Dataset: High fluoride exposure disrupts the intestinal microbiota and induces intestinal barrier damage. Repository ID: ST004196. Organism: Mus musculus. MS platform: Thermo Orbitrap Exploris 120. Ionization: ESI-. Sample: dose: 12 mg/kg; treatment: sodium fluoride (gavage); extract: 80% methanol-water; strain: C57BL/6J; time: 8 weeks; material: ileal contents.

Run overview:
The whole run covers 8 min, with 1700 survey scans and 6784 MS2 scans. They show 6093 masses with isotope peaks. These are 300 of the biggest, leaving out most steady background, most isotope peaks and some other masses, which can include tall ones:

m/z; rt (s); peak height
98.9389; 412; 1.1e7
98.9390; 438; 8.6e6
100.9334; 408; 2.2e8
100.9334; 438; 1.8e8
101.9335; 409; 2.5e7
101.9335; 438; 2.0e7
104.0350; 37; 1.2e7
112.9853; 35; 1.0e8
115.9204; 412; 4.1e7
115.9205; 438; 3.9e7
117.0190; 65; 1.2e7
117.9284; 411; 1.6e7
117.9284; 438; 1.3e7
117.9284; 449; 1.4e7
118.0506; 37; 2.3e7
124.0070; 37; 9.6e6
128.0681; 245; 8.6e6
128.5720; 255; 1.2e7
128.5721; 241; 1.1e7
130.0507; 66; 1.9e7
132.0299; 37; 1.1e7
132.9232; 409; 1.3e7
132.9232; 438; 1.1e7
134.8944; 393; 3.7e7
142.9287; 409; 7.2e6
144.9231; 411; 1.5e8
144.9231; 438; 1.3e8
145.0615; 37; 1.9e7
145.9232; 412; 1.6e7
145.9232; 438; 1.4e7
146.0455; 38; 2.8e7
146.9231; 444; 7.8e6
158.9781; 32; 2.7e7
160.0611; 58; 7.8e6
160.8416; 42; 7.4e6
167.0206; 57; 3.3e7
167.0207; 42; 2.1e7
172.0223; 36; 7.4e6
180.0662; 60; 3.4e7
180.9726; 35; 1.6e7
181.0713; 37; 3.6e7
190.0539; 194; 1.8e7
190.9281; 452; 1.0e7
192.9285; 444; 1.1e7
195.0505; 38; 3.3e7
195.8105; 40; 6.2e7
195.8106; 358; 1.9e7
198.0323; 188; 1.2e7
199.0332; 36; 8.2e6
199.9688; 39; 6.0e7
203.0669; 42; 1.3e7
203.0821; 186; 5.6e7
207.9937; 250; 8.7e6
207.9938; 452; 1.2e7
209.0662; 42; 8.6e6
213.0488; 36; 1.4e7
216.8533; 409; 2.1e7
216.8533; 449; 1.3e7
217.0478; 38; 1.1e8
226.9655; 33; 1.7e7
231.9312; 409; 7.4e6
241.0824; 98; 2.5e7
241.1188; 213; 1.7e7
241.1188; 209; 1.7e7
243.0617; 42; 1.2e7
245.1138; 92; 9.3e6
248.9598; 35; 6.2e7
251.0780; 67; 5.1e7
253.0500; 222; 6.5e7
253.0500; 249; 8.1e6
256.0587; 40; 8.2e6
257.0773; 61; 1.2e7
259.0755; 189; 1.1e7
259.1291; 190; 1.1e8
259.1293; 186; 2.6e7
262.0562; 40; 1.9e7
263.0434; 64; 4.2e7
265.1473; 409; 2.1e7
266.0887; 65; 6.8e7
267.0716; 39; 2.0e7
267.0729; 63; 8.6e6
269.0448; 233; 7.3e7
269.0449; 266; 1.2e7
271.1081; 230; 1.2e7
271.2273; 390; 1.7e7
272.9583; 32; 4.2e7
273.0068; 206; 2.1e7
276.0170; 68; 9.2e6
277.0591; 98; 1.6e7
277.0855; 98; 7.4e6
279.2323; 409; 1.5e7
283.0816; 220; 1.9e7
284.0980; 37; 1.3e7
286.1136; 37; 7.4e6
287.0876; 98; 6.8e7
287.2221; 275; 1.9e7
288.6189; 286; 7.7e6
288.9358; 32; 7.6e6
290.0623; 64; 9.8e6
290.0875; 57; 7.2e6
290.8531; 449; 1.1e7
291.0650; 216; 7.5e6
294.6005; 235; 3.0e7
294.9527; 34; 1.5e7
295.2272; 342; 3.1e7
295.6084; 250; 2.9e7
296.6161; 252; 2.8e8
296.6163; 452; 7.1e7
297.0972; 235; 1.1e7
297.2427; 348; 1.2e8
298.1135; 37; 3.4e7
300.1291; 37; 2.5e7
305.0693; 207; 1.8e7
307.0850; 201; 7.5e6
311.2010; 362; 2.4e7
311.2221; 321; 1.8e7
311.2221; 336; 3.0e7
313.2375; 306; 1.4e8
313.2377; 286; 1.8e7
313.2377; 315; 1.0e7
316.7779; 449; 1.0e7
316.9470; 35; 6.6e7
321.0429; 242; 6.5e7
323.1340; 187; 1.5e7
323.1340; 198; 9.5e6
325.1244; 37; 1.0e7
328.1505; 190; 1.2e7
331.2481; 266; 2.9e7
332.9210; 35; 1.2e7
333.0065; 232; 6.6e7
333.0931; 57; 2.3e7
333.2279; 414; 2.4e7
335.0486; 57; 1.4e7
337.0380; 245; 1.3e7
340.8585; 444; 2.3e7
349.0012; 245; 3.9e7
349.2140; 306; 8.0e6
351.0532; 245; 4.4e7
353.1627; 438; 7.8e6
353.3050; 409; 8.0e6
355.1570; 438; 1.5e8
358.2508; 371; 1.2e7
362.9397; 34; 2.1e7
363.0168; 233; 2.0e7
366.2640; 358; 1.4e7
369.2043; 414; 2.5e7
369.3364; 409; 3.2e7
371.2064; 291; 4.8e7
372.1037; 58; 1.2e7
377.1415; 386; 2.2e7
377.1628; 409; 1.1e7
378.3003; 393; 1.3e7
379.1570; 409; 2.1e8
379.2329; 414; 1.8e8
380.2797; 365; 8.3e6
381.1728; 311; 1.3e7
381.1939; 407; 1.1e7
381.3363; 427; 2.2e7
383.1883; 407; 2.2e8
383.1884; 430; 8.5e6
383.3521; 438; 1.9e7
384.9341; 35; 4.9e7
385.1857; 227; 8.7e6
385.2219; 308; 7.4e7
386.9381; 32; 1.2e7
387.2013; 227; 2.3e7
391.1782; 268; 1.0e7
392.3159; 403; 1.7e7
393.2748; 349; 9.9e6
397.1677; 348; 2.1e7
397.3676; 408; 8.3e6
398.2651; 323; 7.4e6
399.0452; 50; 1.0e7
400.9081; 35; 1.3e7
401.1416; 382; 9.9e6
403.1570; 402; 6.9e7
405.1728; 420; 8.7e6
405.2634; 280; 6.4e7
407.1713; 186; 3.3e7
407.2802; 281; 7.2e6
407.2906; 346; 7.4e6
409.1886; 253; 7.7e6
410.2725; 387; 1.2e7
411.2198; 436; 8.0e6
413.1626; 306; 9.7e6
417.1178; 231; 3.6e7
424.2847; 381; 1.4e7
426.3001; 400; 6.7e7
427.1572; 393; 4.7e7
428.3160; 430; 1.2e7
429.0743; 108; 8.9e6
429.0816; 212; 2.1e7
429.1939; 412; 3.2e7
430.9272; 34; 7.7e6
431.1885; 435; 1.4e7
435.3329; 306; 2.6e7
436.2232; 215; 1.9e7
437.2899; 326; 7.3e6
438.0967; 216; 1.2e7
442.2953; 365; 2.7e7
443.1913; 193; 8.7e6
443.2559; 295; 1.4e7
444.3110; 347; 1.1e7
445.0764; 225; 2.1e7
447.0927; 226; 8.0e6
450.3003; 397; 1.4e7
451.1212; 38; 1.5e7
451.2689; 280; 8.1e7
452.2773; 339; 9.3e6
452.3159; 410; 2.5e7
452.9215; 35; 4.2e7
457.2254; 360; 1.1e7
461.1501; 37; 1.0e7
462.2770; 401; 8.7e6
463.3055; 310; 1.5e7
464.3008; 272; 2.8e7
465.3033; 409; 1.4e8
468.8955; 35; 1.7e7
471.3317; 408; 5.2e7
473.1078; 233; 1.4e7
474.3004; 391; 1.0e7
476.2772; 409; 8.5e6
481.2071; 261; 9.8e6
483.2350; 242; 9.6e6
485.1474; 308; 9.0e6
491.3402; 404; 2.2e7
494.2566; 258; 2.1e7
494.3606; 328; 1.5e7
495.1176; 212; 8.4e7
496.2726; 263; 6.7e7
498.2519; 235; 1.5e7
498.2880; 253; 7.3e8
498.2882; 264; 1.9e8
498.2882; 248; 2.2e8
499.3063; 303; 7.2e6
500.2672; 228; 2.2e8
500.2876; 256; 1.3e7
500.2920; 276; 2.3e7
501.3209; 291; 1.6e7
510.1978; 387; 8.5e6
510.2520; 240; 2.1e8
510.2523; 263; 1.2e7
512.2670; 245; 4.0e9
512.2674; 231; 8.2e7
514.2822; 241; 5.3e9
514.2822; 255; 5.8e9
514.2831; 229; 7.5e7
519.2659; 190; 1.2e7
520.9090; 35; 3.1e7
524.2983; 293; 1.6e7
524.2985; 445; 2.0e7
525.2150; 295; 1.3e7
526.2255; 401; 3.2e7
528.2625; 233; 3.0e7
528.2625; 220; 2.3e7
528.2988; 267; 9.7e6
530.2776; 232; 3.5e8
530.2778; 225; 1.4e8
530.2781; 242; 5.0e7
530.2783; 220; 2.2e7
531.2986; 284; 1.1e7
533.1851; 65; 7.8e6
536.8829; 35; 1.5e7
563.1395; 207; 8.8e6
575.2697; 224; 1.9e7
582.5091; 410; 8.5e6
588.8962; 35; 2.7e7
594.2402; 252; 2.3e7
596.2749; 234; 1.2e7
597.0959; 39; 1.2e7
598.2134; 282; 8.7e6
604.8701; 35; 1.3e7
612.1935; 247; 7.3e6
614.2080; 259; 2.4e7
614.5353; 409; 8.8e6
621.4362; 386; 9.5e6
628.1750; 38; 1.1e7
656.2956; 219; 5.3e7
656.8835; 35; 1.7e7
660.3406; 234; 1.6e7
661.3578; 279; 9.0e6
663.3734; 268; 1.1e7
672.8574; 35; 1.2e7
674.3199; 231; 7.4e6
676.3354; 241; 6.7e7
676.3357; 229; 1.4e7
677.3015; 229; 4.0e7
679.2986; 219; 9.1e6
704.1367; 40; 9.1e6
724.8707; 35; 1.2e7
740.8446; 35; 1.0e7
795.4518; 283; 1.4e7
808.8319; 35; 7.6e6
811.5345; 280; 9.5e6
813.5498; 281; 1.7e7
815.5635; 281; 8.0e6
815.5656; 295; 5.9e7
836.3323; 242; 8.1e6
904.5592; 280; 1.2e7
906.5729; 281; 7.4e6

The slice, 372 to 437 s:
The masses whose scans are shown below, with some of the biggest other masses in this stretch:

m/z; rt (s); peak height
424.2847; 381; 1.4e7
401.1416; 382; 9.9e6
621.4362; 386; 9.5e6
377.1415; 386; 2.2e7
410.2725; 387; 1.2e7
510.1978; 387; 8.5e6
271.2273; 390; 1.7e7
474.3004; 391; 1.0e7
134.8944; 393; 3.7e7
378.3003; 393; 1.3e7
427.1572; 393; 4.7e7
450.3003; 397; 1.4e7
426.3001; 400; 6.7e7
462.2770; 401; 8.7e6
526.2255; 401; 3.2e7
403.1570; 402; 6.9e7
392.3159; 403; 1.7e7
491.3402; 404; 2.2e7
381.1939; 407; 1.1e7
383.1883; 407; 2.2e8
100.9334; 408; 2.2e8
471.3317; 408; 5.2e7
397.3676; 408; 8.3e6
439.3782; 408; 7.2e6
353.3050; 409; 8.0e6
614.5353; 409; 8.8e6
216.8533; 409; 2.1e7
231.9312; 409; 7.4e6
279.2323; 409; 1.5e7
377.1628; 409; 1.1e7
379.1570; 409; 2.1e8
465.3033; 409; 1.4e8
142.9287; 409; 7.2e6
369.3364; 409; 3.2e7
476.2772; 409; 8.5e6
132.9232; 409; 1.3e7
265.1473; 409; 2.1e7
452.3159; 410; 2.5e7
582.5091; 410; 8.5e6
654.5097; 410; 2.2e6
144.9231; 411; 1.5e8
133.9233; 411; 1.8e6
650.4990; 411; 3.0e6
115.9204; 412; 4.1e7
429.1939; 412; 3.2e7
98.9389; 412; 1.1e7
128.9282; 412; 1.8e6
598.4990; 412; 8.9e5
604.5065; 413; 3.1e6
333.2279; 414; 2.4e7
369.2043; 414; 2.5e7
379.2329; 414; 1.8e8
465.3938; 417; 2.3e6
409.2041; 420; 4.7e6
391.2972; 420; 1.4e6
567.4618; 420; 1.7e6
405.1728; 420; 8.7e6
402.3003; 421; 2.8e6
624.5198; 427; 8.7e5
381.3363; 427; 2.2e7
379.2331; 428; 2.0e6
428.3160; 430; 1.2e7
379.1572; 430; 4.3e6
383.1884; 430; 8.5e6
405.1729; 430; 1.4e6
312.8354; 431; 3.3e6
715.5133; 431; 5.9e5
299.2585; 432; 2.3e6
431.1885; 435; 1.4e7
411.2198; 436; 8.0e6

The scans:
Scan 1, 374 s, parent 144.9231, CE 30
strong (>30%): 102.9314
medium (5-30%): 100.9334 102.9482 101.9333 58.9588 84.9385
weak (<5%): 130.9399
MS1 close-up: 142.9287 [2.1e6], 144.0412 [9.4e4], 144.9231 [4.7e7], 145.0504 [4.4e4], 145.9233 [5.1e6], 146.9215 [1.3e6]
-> Reads as inorganic or metal-containing ion. Estimated probability 0.80.

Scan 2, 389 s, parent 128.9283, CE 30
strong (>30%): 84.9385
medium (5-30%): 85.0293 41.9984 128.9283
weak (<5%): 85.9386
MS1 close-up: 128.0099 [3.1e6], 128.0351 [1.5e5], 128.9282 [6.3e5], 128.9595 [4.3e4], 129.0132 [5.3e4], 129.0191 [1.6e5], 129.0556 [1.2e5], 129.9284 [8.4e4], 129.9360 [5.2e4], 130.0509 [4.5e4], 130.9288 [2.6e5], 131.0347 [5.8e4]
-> Reads as inorganic or metal-containing ion. Estimated probability 0.80.

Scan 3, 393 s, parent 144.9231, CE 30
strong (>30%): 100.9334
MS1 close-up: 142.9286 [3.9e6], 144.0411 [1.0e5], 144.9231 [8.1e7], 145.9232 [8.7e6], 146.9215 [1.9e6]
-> Reads as inorganic or metal-containing ion. This scan alone may not settle the call. Estimated probability 0.78.

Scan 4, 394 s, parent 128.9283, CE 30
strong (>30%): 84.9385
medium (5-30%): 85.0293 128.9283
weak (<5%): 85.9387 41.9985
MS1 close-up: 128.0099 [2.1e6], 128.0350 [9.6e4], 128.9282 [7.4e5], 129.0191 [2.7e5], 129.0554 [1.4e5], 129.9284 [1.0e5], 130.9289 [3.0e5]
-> Reads as inorganic or metal-containing ion. Estimated probability 0.80.

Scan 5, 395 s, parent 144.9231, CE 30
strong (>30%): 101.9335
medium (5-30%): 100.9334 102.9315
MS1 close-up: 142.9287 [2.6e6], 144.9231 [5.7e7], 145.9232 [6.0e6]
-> Reads as inorganic or metal-containing ion. Estimated probability 0.80.

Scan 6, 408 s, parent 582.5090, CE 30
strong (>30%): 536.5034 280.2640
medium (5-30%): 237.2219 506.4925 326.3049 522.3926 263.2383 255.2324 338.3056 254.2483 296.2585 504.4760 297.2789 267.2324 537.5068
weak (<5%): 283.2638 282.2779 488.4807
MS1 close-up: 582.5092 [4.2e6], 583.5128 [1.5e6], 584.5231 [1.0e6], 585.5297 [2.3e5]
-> Composition C35H68NO5-; not identified further. Estimated probability 1.00. Class: Sphingolipids.
Assigned peaks:
m/z 237.2219 C16H29O-
m/z 254.2483 C16H32NO-
m/z 255.2324 C16H31O2-
m/z 263.2383 C18H31O-
m/z 267.2324 C17H31O2-
m/z 280.2640 C18H34NO-
m/z 283.2638 C18H35O2-
m/z 296.2585 C18H34NO2-
m/z 297.2789 C19H37O2-
m/z 326.3049 C20H40NO2-
m/z 338.3056 C21H40NO2-
m/z 504.4760 C33H62NO2-
m/z 506.4925 C33H64NO2-
m/z 536.5034 C34H66NO3-

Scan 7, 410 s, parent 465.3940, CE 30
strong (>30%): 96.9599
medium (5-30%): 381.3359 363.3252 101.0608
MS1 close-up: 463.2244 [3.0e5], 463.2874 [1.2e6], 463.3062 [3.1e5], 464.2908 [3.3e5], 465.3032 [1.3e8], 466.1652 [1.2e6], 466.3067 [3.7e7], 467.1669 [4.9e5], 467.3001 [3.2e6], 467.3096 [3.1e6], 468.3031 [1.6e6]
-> Likely formula C29H54O4 ([M-H]-, ion C29H53O4-). The spectrum may be mixed.

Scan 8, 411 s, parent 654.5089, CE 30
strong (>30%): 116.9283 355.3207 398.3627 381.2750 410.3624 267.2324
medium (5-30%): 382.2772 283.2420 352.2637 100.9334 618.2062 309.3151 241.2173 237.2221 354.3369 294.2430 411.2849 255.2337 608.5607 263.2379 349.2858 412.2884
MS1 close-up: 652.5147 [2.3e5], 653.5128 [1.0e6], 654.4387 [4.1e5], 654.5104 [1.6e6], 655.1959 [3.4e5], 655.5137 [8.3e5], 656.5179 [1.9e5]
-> Not annotated.

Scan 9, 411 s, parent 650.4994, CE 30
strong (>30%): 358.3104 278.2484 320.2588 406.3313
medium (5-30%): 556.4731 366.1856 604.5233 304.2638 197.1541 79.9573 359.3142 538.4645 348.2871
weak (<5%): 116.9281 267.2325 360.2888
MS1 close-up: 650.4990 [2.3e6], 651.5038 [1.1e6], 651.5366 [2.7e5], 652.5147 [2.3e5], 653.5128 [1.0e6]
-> Ranked ion formulas (unconfirmed): C38H68NO7- 0.76. If C38H68NO7-: assigned product ions: 556.4731 C36H62NO3-, 406.3313 C25H44NO3-, 358.3104 C24H40NO-, 320.2588 C20H34NO2-, 304.2638 C20H34NO-, 278.2484 C18H32NO-, 267.2325 C17H31O2-, 197.1541 C12H21O2-.

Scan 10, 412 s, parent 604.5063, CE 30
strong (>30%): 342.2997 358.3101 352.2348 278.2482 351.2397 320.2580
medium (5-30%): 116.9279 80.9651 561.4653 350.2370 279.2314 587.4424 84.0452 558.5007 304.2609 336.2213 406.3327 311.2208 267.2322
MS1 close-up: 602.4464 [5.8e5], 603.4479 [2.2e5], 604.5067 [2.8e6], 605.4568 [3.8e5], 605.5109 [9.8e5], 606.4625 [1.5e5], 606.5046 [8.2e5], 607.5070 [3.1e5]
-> Mass differences fit CH2O2 to 558.5007.

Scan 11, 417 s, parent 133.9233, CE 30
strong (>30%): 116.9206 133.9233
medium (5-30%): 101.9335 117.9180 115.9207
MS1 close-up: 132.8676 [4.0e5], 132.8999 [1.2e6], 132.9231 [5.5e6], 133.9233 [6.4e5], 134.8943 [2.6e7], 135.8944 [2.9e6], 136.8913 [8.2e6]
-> Reads as inorganic or metal-containing ion. Estimated probability 0.80.

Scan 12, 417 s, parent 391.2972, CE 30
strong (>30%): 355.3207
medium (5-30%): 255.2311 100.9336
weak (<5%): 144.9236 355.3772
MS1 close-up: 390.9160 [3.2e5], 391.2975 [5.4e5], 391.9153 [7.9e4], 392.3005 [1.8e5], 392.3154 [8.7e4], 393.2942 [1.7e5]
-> Likely formula C22H44O3 ([M+Cl]-, ion C22H44ClO3-). Estimated probability 0.98. Class: Fatty Acyls.
Assigned peaks:
m/z 355.3207 C22H43O3-
Ranked candidates for C22H44O3 [M+Cl]-:
9-hydroxydocosanoic acid, CCCCCCCCCCCCCC(O)CCCCCCCC(=O)O (0.11)
14-hydroxydocosanoic acid, CCCCCCCCC(O)CCCCCCCCCCCCC(=O)O (0.09)
7-hydroxydocosanoic acid, CCCCCCCCCCCCCCCC(O)CCCCCC(=O)O (0.06)
16-hydroxydocosanoic acid, CCCCCCC(O)CCCCCCCCCCCCCCC(=O)O (0.06)
something else (0.68)

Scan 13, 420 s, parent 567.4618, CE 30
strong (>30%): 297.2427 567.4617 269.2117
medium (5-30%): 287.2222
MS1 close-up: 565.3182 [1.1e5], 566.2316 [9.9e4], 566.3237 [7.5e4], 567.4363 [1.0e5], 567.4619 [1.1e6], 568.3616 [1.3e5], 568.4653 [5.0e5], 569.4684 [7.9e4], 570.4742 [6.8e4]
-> Composition C34H63O6-; not identified further. Estimated probability 0.99.
Assigned peaks:
m/z 269.2117 C16H29O3-
m/z 287.2222 C16H31O4-
m/z 297.2427 C18H33O3-
m/z 567.4617 C34H63O6- (precursor)

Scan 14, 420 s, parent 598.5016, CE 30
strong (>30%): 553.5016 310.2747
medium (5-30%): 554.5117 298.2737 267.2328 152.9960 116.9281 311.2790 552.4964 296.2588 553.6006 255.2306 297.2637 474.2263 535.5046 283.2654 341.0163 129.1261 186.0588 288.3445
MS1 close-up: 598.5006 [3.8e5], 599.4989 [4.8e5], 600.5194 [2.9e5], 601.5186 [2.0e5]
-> Ion formula probably C35H68NO6-. This scan alone may not settle the call. Some main peaks are unassigned, so the spectrum may be mixed.

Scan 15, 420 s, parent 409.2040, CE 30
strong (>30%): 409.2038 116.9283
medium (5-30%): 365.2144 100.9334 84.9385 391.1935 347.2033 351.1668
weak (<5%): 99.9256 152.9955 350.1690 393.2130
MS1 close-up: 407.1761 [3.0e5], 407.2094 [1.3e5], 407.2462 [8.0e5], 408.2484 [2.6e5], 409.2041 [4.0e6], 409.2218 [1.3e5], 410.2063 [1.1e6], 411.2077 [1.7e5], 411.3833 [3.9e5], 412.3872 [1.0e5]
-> Mass differences fit H2O to 391.1935, CO2 to 365.2144.

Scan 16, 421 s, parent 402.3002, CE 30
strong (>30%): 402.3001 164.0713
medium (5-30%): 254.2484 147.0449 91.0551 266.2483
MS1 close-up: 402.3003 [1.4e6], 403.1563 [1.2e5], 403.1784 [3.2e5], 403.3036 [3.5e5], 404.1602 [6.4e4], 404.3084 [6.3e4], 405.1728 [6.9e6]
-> Composition C25H40NO3-; not identified further. Estimated probability 1.00. Class: Carboxylic acids and derivatives.
Assigned peaks:
m/z 91.0551 C7H7-
m/z 147.0449 C9H7O2-
m/z 164.0713 C9H10NO2-
m/z 254.2484 C16H32NO-
m/z 266.2483 C17H32NO-
m/z 402.3001 C25H40NO3- (precursor)

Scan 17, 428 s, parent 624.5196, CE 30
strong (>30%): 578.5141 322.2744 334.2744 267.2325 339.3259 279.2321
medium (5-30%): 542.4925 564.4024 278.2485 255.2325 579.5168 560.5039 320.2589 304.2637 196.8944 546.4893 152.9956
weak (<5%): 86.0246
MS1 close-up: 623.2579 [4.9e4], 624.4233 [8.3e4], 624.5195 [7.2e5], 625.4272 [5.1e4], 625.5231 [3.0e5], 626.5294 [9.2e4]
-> Composition C37H70NO6-; not identified further. Estimated probability 0.99.
Assigned peaks:
m/z 86.0246 C3H4NO2-
m/z 255.2325 C16H31O2-
m/z 267.2325 C17H31O2-
m/z 278.2485 C18H32NO-
m/z 279.2321 C18H31O2-
m/z 304.2637 C20H34NO-
m/z 320.2589 C20H34NO2-
m/z 322.2744 C20H36NO2-
m/z 334.2744 C21H36NO2-
m/z 339.3259 C22H43O2-
m/z 542.4925 C36H64NO2-
m/z 546.4893 C35H64NO3-
m/z 560.5039 C36H66NO3-
m/z 578.5141 C36H68NO4-

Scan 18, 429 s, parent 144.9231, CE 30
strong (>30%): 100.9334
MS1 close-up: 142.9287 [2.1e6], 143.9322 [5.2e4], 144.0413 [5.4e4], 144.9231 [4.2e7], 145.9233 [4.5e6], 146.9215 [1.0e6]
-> Reads as inorganic or metal-containing ion. This scan alone may not settle the call. Estimated probability 0.78.

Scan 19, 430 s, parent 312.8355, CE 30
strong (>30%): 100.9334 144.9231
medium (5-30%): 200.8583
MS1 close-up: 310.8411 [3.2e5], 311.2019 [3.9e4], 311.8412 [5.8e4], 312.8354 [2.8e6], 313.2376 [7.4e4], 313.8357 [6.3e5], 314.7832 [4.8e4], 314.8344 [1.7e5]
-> Reads as inorganic or metal-containing ion. Estimated probability 0.80.

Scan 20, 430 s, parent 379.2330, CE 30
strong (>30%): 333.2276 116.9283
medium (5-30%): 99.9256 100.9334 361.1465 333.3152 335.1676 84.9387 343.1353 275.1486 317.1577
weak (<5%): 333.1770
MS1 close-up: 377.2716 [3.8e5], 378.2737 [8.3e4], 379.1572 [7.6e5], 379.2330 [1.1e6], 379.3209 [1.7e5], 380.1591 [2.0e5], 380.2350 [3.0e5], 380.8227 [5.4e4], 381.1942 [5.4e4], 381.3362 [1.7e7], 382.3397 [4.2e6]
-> Ion formula probably C18H35O8-. Another ion of the same compound would help confirm this.

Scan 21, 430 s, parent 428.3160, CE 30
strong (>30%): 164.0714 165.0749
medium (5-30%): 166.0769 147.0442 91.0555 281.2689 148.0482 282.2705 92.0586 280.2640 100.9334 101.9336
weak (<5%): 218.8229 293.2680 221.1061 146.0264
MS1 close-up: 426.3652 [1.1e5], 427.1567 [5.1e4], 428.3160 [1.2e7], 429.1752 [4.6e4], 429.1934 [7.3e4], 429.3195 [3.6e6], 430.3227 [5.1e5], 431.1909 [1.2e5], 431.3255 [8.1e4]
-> A weak lead: FA 18:1 amide of phenylalanine, C27H43NO3, [M-H]-. Some main peaks are unassigned, so the spectrum may be mixed.

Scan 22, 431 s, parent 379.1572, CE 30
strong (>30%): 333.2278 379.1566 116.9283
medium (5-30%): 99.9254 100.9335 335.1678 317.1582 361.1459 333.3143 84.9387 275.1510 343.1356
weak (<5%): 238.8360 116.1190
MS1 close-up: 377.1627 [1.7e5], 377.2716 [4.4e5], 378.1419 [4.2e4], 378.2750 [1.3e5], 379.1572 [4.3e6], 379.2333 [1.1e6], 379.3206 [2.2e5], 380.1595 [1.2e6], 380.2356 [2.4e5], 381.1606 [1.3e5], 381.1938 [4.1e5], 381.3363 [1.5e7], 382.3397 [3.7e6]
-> Mass differences fit H2O to 361.1459, CO2 to 335.1678.

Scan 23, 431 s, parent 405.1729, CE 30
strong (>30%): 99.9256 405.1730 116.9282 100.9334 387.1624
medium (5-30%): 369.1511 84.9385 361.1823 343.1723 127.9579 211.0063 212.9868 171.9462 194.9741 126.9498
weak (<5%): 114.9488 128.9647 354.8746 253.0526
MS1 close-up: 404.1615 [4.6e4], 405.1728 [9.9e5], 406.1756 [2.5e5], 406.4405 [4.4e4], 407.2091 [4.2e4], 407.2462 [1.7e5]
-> Mass differences fit H2O to 387.1624, 2 H2O to 369.1511.

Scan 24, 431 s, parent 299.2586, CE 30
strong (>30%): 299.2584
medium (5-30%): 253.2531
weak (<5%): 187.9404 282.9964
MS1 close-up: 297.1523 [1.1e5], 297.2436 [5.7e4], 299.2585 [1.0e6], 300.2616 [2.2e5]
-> Composition C18H35O3-; not identified further. Estimated probability 1.00. Class: Fatty Acyls.
Assigned peaks:
m/z 253.2531 C17H33O-
m/z 299.2584 C18H35O3- (precursor)

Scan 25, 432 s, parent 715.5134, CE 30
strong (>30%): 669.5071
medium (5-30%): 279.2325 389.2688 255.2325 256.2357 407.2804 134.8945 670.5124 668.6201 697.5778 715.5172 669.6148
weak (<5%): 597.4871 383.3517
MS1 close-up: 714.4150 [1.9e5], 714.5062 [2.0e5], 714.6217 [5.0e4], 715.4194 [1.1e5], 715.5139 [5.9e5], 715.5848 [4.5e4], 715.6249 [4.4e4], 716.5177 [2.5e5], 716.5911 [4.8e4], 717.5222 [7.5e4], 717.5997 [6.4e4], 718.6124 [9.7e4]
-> Composition C43H71O8-; not identified further. Estimated probability 0.96. Class: Steroids and steroid derivatives.
Assigned peaks:
m/z 255.2325 C16H31O2-
m/z 279.2325 C18H31O2-
m/z 383.3517 C24H47O3-
m/z 389.2688 C24H37O4-
m/z 407.2804 C24H39O5-
m/z 597.4871 C39H65O4-
m/z 669.5071 C42H69O6-
m/z 715.5172 C43H71O8- (precursor)

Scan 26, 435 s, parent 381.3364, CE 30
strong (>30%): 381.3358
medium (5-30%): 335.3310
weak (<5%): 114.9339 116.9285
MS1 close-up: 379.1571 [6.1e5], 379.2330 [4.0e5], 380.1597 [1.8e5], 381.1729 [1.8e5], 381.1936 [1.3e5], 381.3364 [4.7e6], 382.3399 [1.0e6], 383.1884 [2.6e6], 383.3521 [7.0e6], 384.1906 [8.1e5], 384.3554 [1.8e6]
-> Composition C24H45O3-; not identified further. Estimated probability 0.99. Class: Fatty Acyls. May be an in-source fragment.
Assigned peaks:
m/z 335.3310 C23H43O-
m/z 381.3358 C24H45O3- (precursor)

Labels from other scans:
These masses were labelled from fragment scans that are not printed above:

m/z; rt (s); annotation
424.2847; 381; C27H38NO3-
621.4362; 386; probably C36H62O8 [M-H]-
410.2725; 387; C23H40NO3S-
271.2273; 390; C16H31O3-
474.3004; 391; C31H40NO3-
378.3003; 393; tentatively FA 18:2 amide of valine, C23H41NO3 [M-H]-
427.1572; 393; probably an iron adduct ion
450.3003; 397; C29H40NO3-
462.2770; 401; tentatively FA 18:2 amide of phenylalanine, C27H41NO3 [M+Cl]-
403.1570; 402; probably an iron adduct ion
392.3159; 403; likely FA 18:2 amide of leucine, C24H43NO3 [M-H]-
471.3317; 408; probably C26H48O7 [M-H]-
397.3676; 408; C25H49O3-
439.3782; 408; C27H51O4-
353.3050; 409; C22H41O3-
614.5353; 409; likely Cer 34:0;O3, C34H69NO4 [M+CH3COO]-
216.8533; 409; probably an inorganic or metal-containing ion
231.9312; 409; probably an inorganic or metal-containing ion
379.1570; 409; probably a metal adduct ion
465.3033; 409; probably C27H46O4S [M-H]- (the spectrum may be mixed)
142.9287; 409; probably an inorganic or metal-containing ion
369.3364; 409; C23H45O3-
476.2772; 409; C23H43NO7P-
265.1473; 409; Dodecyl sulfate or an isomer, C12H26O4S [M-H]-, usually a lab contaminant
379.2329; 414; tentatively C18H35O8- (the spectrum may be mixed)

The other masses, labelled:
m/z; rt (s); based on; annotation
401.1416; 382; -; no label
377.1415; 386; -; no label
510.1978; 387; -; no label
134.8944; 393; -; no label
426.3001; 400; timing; probably [M-H]- of the molecule that gives 462.2770 (tentatively FA 18:2 amide of phenylalanine)
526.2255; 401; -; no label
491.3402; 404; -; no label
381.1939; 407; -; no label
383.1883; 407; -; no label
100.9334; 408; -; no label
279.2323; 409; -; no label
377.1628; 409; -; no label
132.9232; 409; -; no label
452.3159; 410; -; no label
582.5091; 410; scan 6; C35H68NO5-
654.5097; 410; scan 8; no label
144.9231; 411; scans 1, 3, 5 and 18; probably an inorganic or metal-containing ion
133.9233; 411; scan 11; probably an inorganic or metal-containing ion
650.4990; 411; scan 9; no label
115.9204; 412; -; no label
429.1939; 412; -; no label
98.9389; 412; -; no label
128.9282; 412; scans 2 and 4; probably an inorganic or metal-containing ion
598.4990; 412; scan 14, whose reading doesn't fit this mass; no label
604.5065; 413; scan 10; no label
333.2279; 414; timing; probably [M-H]- of the molecule that gives 379.2329 (tentatively C17H34O6)
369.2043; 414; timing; probably [M+Cl]- of the molecule that gives 379.2329 (tentatively C17H34O6)
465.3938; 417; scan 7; probably C29H54O4 [M-H]- (the spectrum may be mixed)
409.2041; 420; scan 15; no label
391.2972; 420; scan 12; probably C22H44O3 [M+Cl]-
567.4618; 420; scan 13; C34H63O6-
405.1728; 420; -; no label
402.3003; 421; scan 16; C25H40NO3-
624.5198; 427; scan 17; C37H70NO6-
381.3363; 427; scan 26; C24H45O3-
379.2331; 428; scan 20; tentatively C18H35O8-
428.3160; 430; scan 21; tentatively FA 18:1 amide of phenylalanine, C27H43NO3 [M-H]- (the spectrum may be mixed)
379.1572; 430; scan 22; no label
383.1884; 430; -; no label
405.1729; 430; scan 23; no label
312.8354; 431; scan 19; probably an inorganic or metal-containing ion
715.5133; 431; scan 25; C43H71O8-
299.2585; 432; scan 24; C18H35O3-
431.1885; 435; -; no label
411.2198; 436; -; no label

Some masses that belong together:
- At 401 s, 2 masses probably come from one molecule, tentatively FA 18:2 amide of phenylalanine (C27H41NO3): 462.2770 [M+Cl]- and 426.3001 [M-H]-.
- At 414 s, 3 masses probably come from one molecule, C17H34O6: 379.2329 [M+HCOO]-, 333.2279 [M-H]- and 369.2043 [M+Cl]-.